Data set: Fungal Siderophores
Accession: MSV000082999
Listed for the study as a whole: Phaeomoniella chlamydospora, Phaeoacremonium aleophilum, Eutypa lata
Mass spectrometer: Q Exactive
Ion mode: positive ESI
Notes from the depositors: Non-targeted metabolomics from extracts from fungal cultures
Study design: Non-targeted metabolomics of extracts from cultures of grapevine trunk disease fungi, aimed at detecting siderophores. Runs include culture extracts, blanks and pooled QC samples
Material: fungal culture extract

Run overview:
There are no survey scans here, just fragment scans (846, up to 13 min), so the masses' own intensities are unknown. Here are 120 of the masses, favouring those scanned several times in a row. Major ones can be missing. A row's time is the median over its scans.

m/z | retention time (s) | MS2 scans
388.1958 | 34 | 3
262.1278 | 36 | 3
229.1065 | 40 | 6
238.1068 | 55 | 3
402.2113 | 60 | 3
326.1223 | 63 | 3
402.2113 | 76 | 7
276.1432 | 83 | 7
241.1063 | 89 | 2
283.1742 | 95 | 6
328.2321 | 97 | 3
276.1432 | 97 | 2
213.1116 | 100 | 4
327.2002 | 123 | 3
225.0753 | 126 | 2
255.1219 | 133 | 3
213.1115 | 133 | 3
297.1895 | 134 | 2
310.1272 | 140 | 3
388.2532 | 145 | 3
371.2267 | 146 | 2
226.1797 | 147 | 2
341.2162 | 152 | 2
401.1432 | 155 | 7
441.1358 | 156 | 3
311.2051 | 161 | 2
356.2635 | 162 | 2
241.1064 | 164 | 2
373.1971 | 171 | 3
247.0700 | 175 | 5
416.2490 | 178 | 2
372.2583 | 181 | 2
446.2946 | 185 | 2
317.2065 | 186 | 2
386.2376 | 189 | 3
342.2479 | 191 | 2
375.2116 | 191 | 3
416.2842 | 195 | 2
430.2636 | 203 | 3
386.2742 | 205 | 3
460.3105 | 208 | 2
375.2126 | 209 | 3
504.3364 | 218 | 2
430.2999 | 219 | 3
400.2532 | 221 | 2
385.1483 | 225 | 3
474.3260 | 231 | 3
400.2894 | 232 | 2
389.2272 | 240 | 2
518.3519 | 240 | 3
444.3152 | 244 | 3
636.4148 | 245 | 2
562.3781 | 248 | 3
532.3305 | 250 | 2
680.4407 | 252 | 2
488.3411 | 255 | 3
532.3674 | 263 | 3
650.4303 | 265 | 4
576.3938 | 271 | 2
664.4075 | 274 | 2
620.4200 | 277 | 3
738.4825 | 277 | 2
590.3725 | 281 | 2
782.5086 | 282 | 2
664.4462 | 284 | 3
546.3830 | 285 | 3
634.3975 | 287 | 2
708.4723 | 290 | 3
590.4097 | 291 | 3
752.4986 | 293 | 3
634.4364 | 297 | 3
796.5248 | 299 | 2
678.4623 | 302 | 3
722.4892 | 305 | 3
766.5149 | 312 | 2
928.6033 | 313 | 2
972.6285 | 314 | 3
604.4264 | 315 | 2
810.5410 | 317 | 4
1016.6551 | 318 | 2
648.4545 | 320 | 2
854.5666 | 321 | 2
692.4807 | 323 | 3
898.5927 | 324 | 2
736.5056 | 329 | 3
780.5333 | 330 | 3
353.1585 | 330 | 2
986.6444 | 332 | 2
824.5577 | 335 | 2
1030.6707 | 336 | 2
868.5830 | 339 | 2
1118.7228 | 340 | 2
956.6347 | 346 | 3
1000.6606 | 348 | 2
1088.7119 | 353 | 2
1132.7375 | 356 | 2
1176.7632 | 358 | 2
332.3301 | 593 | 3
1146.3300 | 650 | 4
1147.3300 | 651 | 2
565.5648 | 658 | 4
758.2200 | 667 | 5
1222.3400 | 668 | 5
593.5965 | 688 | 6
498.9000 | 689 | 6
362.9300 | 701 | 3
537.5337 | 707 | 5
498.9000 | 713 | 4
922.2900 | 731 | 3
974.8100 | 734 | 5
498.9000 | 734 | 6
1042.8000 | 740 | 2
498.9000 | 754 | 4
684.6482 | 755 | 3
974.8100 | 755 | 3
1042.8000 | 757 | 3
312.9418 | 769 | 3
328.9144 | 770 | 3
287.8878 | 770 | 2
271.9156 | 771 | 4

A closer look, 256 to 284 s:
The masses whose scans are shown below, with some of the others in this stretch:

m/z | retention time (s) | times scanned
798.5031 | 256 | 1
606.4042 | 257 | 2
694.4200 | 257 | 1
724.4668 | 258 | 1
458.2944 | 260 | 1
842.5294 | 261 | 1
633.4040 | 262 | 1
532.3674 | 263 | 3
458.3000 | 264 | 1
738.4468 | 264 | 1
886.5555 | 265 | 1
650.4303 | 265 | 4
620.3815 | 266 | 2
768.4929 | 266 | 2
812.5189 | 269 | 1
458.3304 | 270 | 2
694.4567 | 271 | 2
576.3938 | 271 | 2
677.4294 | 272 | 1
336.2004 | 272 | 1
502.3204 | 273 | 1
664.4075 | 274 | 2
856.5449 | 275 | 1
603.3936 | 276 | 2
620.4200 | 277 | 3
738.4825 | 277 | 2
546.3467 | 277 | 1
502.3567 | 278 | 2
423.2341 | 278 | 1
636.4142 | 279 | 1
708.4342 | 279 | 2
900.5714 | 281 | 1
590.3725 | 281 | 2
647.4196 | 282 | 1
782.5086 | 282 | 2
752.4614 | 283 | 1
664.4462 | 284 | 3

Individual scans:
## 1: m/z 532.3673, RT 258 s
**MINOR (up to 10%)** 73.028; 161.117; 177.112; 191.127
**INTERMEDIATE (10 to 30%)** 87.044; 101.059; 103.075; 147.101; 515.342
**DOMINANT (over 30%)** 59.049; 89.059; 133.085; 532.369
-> Ion C24H54NO11+, likely [M+NH4]+ of C24H50O11; structure open. Class: Organooxygen compounds.
Ranked candidates for C24H50O11 [M+NH4]+:
  COCCOCCOCCOCCOCCOCCOCCOCCOCCOCCOC(C)C (0.17)
  something else (0.83)
Peaks:
  59.049 C3H7O+
  73.028 C3H5O2+
  87.044 C4H7O2+
  89.059 C4H9O2+
  101.059 C5H9O2+
  103.075 C5H11O2+
  147.101 C7H15O3+
  191.127 C9H19O4+
  515.342 C24H51O11+ (NH3 lost)
  532.369 precursor

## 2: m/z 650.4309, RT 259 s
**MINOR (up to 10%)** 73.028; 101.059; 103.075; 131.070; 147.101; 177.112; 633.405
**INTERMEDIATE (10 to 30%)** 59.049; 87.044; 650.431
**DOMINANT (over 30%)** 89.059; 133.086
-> Ion C29H64NO14+, likely [M+NH4]+ of C29H60O14; structure open. Class: Organooxygen compounds.
Peaks:
  59.049 C3H7O+
  73.028 C3H5O2+
  87.044 C4H7O2+
  89.059 C4H9O2+
  101.059 C5H9O2+
  103.075 C5H11O2+
  131.070 C6H11O3+
  147.101 C7H15O3+
  633.405 C29H61O14+ (NH3 lost)
  650.431 precursor

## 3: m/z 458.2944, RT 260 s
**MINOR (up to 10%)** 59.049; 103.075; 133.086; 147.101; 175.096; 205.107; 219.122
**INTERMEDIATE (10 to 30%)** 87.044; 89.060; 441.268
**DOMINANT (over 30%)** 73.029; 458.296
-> Ion formula probably C20H44NO10+. The call may need more than this one scan.
Peaks:
  59.049 C3H7O+
  73.029 C3H5O2+
  87.044 C4H7O2+
  89.060 C4H9O2+
  175.096 C8H15O4+
  441.268 C20H41O10+ (NH3 lost)
  458.296 precursor

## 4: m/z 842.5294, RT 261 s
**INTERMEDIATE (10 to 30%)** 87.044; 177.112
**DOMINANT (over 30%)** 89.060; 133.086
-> Ion formula probably C37H80NO19+.
Peaks:
  87.044 C4H7O2+
  89.060 C4H9O2+

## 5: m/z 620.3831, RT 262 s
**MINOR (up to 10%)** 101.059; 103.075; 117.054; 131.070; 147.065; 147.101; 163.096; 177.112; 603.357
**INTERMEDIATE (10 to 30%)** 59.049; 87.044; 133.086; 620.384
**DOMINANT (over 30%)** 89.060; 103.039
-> Ion C27H58NO14+, likely [M+NH4]+ of C27H54O14; structure open. Class: Carboxylic acids and derivatives.
Peaks:
  59.049 C3H7O+
  87.044 C4H7O2+
  89.060 C4H9O2+
  101.059 C5H9O2+
  103.039 C4H7O3+
  103.075 C5H11O2+
  117.054 C5H9O3+
  131.070 C6H11O3+
  147.065 C6H11O4+
  603.357 C27H55O14+ (NH3 lost)
  620.384 precursor

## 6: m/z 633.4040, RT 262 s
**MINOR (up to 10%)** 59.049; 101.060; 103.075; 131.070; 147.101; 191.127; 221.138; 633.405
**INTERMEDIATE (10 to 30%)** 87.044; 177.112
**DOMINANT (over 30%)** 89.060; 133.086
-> Elutes with scan 2, and together they fit one molecule, C29H60O14, as [M+NH4]+ there and [M+H]+ here. The ion is then C29H61O14+.
Peaks:
  59.049 C3H7O+
  87.044 C4H7O2+
  89.060 C4H9O2+
  101.060 C5H9O2+
  103.075 C5H11O2+
  131.070 C6H11O3+
  147.101 C7H15O3+
  633.405 precursor

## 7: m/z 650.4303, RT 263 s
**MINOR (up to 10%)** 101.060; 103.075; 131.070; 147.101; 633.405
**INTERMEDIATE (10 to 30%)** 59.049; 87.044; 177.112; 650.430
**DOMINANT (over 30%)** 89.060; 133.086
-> Ion C29H64NO14+, likely [M+NH4]+ of C29H60O14; structure open. Class: Organooxygen compounds.
Peaks:
  59.049 C3H7O+
  87.044 C4H7O2+
  89.060 C4H9O2+
  103.075 C5H11O2+
  147.101 C7H15O3+
  650.430 precursor

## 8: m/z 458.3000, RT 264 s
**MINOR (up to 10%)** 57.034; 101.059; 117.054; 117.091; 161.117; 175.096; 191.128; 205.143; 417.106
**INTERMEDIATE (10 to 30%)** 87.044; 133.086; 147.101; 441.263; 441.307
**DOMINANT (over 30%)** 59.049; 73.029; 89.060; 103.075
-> Small ions: 161.117 C8H17O3+, 147.101 C7H15O3+, 117.091 C6H13O2+, 103.075 C5H11O2+, 101.059 C5H9O2+, 89.060 C4H9O2+, 87.044 C4H7O2+, 73.029 C3H5O2+, 59.049 C3H7O+. Commonly read as 89.060 (polyethylene glycol unit), though other structures fit. No formula scored well. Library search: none.

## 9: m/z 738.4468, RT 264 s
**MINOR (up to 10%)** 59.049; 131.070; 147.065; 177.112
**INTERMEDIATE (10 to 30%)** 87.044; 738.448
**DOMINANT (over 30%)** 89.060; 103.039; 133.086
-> Ion C32H68NO17+, likely [M+NH4]+ of C32H64O17; structure open.
Ranked candidates for C32H64O17 [M+NH4]+:
  CC(C)(C)OC(=O)COCCOCCOCCOCCOCCOCCOCCOCCOCCOCCOCCOCCOCCOO (in silico) (0.07)
  CC(=O)OCCOCCOCCOCCOCCOCCOCCOCCOCCOCCOCCOCCOCCOCCOCCO (0.04)
  something else (0.89)
Peaks:
  59.049 C3H7O+
  87.044 C4H7O2+
  89.060 C4H9O2+
  103.039 C4H7O3+
  131.070 C6H11O3+
  147.065 C6H11O4+
  738.448 precursor

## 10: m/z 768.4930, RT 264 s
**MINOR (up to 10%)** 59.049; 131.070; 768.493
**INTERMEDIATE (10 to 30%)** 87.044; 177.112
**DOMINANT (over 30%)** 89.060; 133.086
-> Ion C34H74NO17+, likely [M+NH4]+ of C34H70O17; structure open. Class: Organooxygen compounds.
Ranked candidates for C34H70O17 [M+NH4]+:
  CCC(CO)(COCCOCCOCCOCCOCCOCCOCCO)COCCOCCOCCOCCOCCOCCOCCO (in silico) (0.07)
  CCC(COCCOCCOCCOCCO)(COCCOCCOCCOCCOCCO)COCCOCCOCCOCCOCCO (in silico) (0.04)
  something else (0.89)
Peaks:
  59.049 C3H7O+
  87.044 C4H7O2+
  89.060 C4H9O2+
  131.070 C6H11O3+
  768.493 precursor

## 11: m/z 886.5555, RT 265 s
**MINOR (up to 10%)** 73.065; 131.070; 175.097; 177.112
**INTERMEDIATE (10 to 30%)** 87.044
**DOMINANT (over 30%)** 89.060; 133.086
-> Ion formula probably C39H84NO20+.
Ranked candidates for C39H80O20 [M+NH4]+:
  COCCOCCOCCOCCOCCOCCOCCOCCOCCOCCOCCOCCOCCOCCOCCOCCOCCOCCOCCO (0.46)
  something else (0.54)
Peaks:
  87.044 C4H7O2+
  89.060 C4H9O2+
  131.070 C6H11O3+

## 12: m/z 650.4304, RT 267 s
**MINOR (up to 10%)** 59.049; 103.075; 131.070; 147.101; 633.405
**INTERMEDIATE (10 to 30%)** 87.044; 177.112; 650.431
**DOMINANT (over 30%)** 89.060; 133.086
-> Ion C29H64NO14+, likely [M+NH4]+ of C29H60O14; structure open. Class: Organooxygen compounds.
Peaks:
  59.049 C3H7O+
  87.044 C4H7O2+
  89.060 C4H9O2+
  633.405 C29H61O14+ (NH3 lost)
  650.431 precursor

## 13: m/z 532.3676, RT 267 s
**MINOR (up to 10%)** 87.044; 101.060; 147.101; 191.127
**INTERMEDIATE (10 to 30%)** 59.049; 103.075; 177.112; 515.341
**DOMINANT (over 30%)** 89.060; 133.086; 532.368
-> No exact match. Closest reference: dodecaethylene glycol, OCCOCCOCCOCCOCCOCCOCCOCCOCCOCCOCCOCCO ([M+NH4]+ 564.3590), shifted by -31.9898 (-O2). 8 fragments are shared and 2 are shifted. So [M+NH4]+ of C24H50O11. The scaffold is a hypothesis.
Peaks:
  87.044 C4H7O2+
  89.060 C4H9O2+
  515.341 C24H51O11+ (NH3 lost)
  532.368 precursor

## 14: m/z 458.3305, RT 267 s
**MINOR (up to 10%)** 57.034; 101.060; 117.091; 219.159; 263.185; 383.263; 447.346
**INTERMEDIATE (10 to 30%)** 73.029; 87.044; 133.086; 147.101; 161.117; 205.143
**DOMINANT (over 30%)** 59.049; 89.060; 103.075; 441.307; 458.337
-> Ion C21H48NO9+, likely [M+NH4]+ of C21H44O9; structure open. Class: Organooxygen compounds.
Ranked candidates for C21H44O9 [M+NH4]+:
  CCCCOCCOCCOCCOCCOCCOCCOCCOCCOC (0.17)
  something else (0.83)
Peaks:
  57.034 C3H5O+
  59.049 C3H7O+
  73.029 C3H5O2+
  87.044 C4H7O2+
  89.060 C4H9O2+
  101.060 C5H9O2+
  103.075 C5H11O2+
  117.091 C6H13O2+
  147.101 C7H15O3+
  161.117 C8H17O3+
  205.143 C10H21O4+
  383.263 C18H39O8+ (C3H9NO lost)

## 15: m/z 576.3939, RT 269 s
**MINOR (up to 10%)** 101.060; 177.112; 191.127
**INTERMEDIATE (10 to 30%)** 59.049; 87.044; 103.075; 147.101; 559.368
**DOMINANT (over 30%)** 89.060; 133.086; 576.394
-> Ion C26H58NO12+, likely [M+NH4]+ of C26H54O12; structure open. Class: Organooxygen compounds.
Ranked candidates for C26H54O12 [M+NH4]+:
  COCCOCCOCCOCCOCCOCCOCCOCCOCCOCCOCCOC(C)C (0.21)
  CCCOCCOCCOCCOCCOCCOCCOCCOCCOCCOCCOCCOC (0.09)
  CCCOCCOCCOCCOCC(COCCOCCOCCOC)OCCOCCOCCOC (0.04)
  something else (0.66)
Peaks:
  59.049 C3H7O+
  87.044 C4H7O2+
  89.060 C4H9O2+
  101.060 C5H9O2+
  103.075 C5H11O2+
  147.101 C7H15O3+
  191.127 C9H19O4+
  559.368 C26H55O12+ (NH3 lost)
  576.394 precursor

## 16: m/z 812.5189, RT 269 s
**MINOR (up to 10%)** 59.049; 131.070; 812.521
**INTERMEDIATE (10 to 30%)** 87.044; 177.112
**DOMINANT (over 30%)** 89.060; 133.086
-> Ion C36H78NO18+, likely [M+NH4]+ of C36H74O18; structure open. Class: Organooxygen compounds.
Peaks:
  59.049 C3H7O+
  87.044 C4H7O2+
  89.060 C4H9O2+
  131.070 C6H11O3+
  812.521 precursor

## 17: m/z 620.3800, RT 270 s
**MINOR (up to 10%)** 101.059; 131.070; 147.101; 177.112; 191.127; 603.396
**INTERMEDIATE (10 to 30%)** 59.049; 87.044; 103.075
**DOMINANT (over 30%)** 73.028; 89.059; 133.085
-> Small ions: 147.101 C7H15O3+, 103.075 C5H11O2+, 101.059 C5H9O2+, 89.059 C4H9O2+, 87.044 C4H7O2+, 73.028 C3H5O2+, 59.049 C3H7O+. Commonly read as 89.059 (polyethylene glycol unit), though other structures fit. No formula scored well. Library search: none.

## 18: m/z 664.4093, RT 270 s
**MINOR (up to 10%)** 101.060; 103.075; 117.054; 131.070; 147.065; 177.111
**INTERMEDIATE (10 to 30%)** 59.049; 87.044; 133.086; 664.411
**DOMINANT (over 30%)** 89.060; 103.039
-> Ion C29H62NO15+, likely [M+NH4]+ of C29H58O15; structure open. Class: Carboxylic acids and derivatives.
Peaks:
  59.049 C3H7O+
  87.044 C4H7O2+
  89.060 C4H9O2+
  103.039 C4H7O3+
  117.054 C5H9O3+
  131.070 C6H11O3+
  147.065 C6H11O4+
  664.411 precursor

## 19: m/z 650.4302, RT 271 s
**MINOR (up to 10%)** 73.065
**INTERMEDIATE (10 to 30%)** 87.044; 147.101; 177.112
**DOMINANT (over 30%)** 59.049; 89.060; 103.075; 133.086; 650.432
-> Ion C29H64NO14+, likely [M+NH4]+ of C29H60O14; structure open. Class: Organooxygen compounds.
Peaks:
  59.049 C3H7O+
  87.044 C4H7O2+
  89.060 C4H9O2+
  103.075 C5H11O2+
  147.101 C7H15O3+
  650.432 precursor

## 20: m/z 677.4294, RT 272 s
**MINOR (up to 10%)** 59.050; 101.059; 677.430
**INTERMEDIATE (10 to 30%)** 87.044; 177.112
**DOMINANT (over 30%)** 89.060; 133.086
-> Ion formula probably C31H65O15+. Class: Organooxygen compounds.
Peaks:
  59.050 C3H7O+
  87.044 C4H7O2+
  89.060 C4H9O2+
  677.430 precursor

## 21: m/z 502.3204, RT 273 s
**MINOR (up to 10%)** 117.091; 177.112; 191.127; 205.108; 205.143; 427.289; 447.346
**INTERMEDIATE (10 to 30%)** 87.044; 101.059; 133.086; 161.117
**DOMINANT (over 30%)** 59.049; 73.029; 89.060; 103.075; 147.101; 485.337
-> Ion formula probably C22H48NO11+. The call may need more than this one scan.
Ranked candidates:
  COCCOCCOCCOCCOCCOCCOCCOCCOCCOCC1CO1 as [M+NH4]+ (0.06)
  COCCOCCOCCOCCOCCOCCOCCOCCOCCOCCOCN as [M+H]+ (0.03)
  COCCOCCOCCOCCOCCOCCOCCOCCOCCOCCC=O as [M+NH4]+ (0.03)
  something else (0.88)
Peaks:
  59.049 C3H7O+
  73.029 C3H5O2+
  87.044 C4H7O2+
  89.060 C4H9O2+
  101.059 C5H9O2+
  103.075 C5H11O2+
  117.091 C6H13O2+
  147.101 C7H15O3+
  161.117 C8H17O3+
  191.127 C9H19O4+
  205.143 C10H21O4+
  427.289 C20H43O9+ (C2H5NO2 lost)

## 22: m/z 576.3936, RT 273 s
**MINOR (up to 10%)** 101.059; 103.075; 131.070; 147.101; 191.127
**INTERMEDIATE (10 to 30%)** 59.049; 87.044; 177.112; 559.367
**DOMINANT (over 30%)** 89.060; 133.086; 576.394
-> Ion C26H58NO12+, likely [M+NH4]+ of C26H54O12; structure open. Class: Organooxygen compounds.
Ranked candidates for C26H54O12 [M+NH4]+:
  COCCOCCOCCOCCOCCOCCOCCOCCOCCOCCOCCOC(C)C (0.21)
  CCCOCCOCCOCCOCCOCCOCCOCCOCCOCCOCCOCCOC (0.09)
  CCCOCCOCCOCCOCC(COCCOCCOCCOC)OCCOCCOCCOC (0.04)
  something else (0.66)
Peaks:
  59.049 C3H7O+
  87.044 C4H7O2+
  89.060 C4H9O2+
  101.059 C5H9O2+
  103.075 C5H11O2+
  147.101 C7H15O3+
  559.367 C26H55O12+ (NH3 lost)
  576.394 precursor

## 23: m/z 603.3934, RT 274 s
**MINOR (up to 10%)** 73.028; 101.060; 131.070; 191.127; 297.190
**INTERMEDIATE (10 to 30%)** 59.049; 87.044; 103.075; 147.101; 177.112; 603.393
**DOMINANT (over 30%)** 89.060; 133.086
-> Tentatively OCCOCCOCCOCCOCCOCCCCOCCCCOCCOCCOCCOCCOCCO or a related isomer (C28H58O13, [M+H]+). Class: Organooxygen compounds.
Peaks:
  59.049 C3H7O+
  73.028 C3H5O2+
  87.044 C4H7O2+
  89.060 C4H9O2+
  101.060 C5H9O2+
  103.075 C5H11O2+
  147.101 C7H15O3+
  191.127 C9H19O4+
  603.393 precursor

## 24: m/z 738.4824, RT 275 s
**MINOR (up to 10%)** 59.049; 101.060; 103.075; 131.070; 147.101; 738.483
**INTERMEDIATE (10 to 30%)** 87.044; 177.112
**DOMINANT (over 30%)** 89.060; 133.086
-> Ion C33H72NO16+, likely [M+NH4]+ of C33H68O16; structure open. Class: Organooxygen compounds.
Ranked candidates for C33H68O16 [M+NH4]+:
  CCCOCCOCCOCCOCCOCCOCCOCCOCCOCCOCCOCCOCCOCCOCCOCCO (0.20)
  something else (0.80)
Peaks:
  59.049 C3H7O+
  87.044 C4H7O2+
  89.060 C4H9O2+
  103.075 C5H11O2+
  147.101 C7H15O3+
  738.483 precursor

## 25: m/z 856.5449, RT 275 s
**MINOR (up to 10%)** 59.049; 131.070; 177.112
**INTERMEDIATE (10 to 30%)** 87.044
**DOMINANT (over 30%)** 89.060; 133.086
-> Ion formula probably C38H82NO19+. Class: Organooxygen compounds.
Ranked candidates for C38H78O19 [M+NH4]+:
  CCC(CO)(COCCOCCOCCOCCOCCOCCOCCOCCO)COCCOCCOCCOCCOCCOCCOCCOCCO (in silico) (0.08)
  OCCOCCOCCOCCOCCOCCOCCOCCOCCCCOCCOCCOCCOCCOCCOCCOCCOCCOCCO (0.04)
  something else (0.88)
Peaks:
  87.044 C4H7O2+
  89.060 C4H9O2+
  131.070 C6H11O3+

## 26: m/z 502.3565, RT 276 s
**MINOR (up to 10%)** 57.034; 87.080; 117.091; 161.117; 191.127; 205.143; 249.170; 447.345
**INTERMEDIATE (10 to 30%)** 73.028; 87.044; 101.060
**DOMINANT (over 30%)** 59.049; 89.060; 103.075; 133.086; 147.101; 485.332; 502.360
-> Ion C23H52NO10+, likely [M+NH4]+ of C23H48O10; structure open. Class: Organooxygen compounds.
Ranked candidates for C23H48O10 [M+NH4]+:
  CCCCOCCOCCOCCOCCOCCOCCOCCOCCOCCOC (0.20)
  something else (0.80)
Peaks:
  59.049 C3H7O+
  73.028 C3H5O2+
  87.044 C4H7O2+
  89.060 C4H9O2+
  101.060 C5H9O2+
  103.075 C5H11O2+
  117.091 C6H13O2+
  147.101 C7H15O3+
  161.117 C8H17O3+
  191.127 C9H19O4+
  205.143 C10H21O4+
  485.332 C23H49O10+ (NH3 lost)
  502.360 precursor

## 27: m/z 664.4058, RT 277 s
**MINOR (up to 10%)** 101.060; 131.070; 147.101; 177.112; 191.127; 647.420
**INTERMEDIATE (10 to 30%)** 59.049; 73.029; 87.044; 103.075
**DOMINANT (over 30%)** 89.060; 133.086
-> Small ions: 147.101 C7H15O3+, 103.075 C5H11O2+, 101.060 C5H9O2+, 89.060 C4H9O2+, 87.044 C4H7O2+, 73.029 C3H5O2+, 59.049 C3H7O+. Commonly read as 89.060 (polyethylene glycol unit), though other structures fit. Ranked ion formulas (unconfirmed): C36H58NO10+, score 0.19. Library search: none.

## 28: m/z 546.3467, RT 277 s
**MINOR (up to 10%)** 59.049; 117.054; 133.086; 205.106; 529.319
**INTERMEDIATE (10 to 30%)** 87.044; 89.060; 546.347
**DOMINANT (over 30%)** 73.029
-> Ion C24H52NO12+, likely [M+NH4]+ of C24H48O12; structure open.
Ranked candidates for C24H48O12 [M+NH4]+:
  CCOC(=O)CCOCCOCCOCCOCCOCCOCCOCCOCCOCCOC (0.12)
  something else (0.88)
Peaks:
  59.049 C3H7O+
  73.029 C3H5O2+
  87.044 C4H7O2+
  89.060 C4H9O2+
  529.319 C24H49O12+ (NH3 lost)
  546.347 precursor

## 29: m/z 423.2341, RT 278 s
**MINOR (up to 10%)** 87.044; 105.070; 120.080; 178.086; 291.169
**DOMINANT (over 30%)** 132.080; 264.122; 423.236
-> Small ions: 132.080 C9H10N+, 120.080 C8H10N+, 87.044 C4H7O2+. No formula scored well. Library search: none.

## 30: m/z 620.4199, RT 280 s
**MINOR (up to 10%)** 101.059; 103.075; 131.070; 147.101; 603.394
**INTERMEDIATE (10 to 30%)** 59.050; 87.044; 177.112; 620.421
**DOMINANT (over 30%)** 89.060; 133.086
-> Comes out with scan 23, and the two masses fit one molecule, C28H58O13, as [M+H]+ there and [M+NH4]+ here. That would make the ion C28H62NO13+.
Peaks:
  59.050 C3H7O+
  87.044 C4H7O2+
  89.060 C4H9O2+
  101.059 C5H9O2+
  103.075 C5H11O2+
  147.101 C7H15O3+
  603.394 C28H59O13+ (NH3 lost)
  620.421 precursor

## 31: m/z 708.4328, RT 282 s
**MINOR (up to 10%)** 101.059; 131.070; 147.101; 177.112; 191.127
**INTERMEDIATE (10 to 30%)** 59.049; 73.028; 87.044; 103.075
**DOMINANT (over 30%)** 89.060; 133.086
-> Small ions: 147.101 C7H15O3+, 103.075 C5H11O2+, 101.059 C5H9O2+, 89.060 C4H9O2+, 87.044 C4H7O2+, 73.028 C3H5O2+, 59.049 C3H7O+. Commonly read as 89.060 (polyethylene glycol unit), though other structures fit. No formula scored well. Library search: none.

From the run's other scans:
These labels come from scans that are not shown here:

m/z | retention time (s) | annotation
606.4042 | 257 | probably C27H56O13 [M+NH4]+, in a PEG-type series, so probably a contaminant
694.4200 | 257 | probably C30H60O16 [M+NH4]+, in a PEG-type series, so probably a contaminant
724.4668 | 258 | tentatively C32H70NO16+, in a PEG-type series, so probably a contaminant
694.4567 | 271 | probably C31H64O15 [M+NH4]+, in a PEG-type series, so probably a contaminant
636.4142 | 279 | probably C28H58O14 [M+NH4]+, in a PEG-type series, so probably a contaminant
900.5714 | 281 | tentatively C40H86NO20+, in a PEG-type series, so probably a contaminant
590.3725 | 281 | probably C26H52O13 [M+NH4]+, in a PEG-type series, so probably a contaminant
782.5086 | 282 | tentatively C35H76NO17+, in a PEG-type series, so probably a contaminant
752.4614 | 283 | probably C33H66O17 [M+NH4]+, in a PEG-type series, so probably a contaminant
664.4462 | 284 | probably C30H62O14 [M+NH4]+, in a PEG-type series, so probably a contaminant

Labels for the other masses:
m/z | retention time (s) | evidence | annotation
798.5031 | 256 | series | likely a PEG-type polymer or detergent, one of a series with steps of C2H4O
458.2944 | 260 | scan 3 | tentatively C20H44NO10+, in a PEG-type series, so probably a contaminant
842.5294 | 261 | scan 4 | tentatively C37H80NO19+, in a PEG-type series, so probably a contaminant
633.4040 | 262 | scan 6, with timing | probably [M+H]+ of the molecule that gives 650.4303 (C29H60O14), in a PEG-type series, so probably a contaminant
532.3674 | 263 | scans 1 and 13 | probably C24H50O11 [M+NH4]+, in a PEG-type series, so probably a contaminant
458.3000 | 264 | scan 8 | unknown
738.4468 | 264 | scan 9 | probably C32H64O17 [M+NH4]+, in a PEG-type series, so probably a contaminant
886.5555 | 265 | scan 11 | tentatively C39H84NO20+, in a PEG-type series, so probably a contaminant
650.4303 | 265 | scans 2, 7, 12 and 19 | probably C29H60O14 [M+NH4]+, in a PEG-type series, so probably a contaminant
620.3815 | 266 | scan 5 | probably C27H54O14 [M+NH4]+, in a PEG-type series, so probably a contaminant
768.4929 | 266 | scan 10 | probably C34H70O17 [M+NH4]+, in a PEG-type series, so probably a contaminant
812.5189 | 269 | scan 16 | probably C36H74O18 [M+NH4]+, in a PEG-type series, so probably a contaminant
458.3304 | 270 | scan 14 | probably C21H44O9 [M+NH4]+, in a PEG-type series, so probably a contaminant
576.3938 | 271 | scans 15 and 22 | probably C26H54O12 [M+NH4]+, in a PEG-type series, so probably a contaminant
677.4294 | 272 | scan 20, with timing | probably [M+H]+ of the molecule that gives 694.4567 (C31H64O15), in a PEG-type series, so probably a contaminant
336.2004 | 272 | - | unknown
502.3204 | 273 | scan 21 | tentatively C22H48NO11+, in a PEG-type series, so probably a contaminant
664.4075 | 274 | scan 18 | probably C29H58O15 [M+NH4]+, in a PEG-type series, so probably a contaminant
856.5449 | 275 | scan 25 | tentatively C38H82NO19+, in a PEG-type series, so probably a contaminant
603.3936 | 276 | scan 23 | tentatively OCCOCCOCCOCCOCCOCCCCOCCCCOCCOCCOCCOCCOCCO or an isomer, C28H58O13 [M+H]+, usually a lab contaminant
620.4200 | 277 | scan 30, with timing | probably [M+NH4]+ of the molecule that gives 603.3936 (tentatively OCCOCCOCCOCCOCCOCCCCOCCCCOCCOCCOCCOCCOCCO or an isomer), usually a lab contaminant
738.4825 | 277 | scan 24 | probably C33H68O16 [M+NH4]+, in a PEG-type series, so probably a contaminant
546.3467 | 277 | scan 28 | probably C24H48O12 [M+NH4]+, in a PEG-type series, so probably a contaminant
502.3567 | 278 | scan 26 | probably C23H48O10 [M+NH4]+, in a PEG-type series, so probably a contaminant
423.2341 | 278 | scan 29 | unknown
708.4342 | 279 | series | likely a PEG-type polymer or detergent, one of a series with steps of C2H4O
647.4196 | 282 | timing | probably [M+H]+ of the molecule that gives 664.4462 (C30H62O14), in a PEG-type series, so probably a contaminant

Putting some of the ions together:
- At 265 s, 2 masses probably come from one molecule, C29H60O14, in a PEG-type series, so probably a contaminant: 650.4303 [M+NH4]+ and 633.4040 [M+H]+.
- At 271 s, 2 masses probably come from one molecule, C31H64O15, in a PEG-type series, so probably a contaminant: 694.4567 [M+NH4]+ and 677.4294 [M+H]+.
- At 276 s, 2 masses probably come from one molecule, tentatively OCCOCCOCCOCCOCCOCCCCOCCCCOCCOCCOCCOCCOCCO or an isomer (C28H58O13), usually a lab contaminant: 603.3936 [M+H]+ and 620.4200 [M+NH4]+.
- At 284 s, 2 masses probably come from one molecule, C30H62O14, in a PEG-type series, so probably a contaminant: 664.4462 [M+NH4]+ and 647.4196 [M+H]+.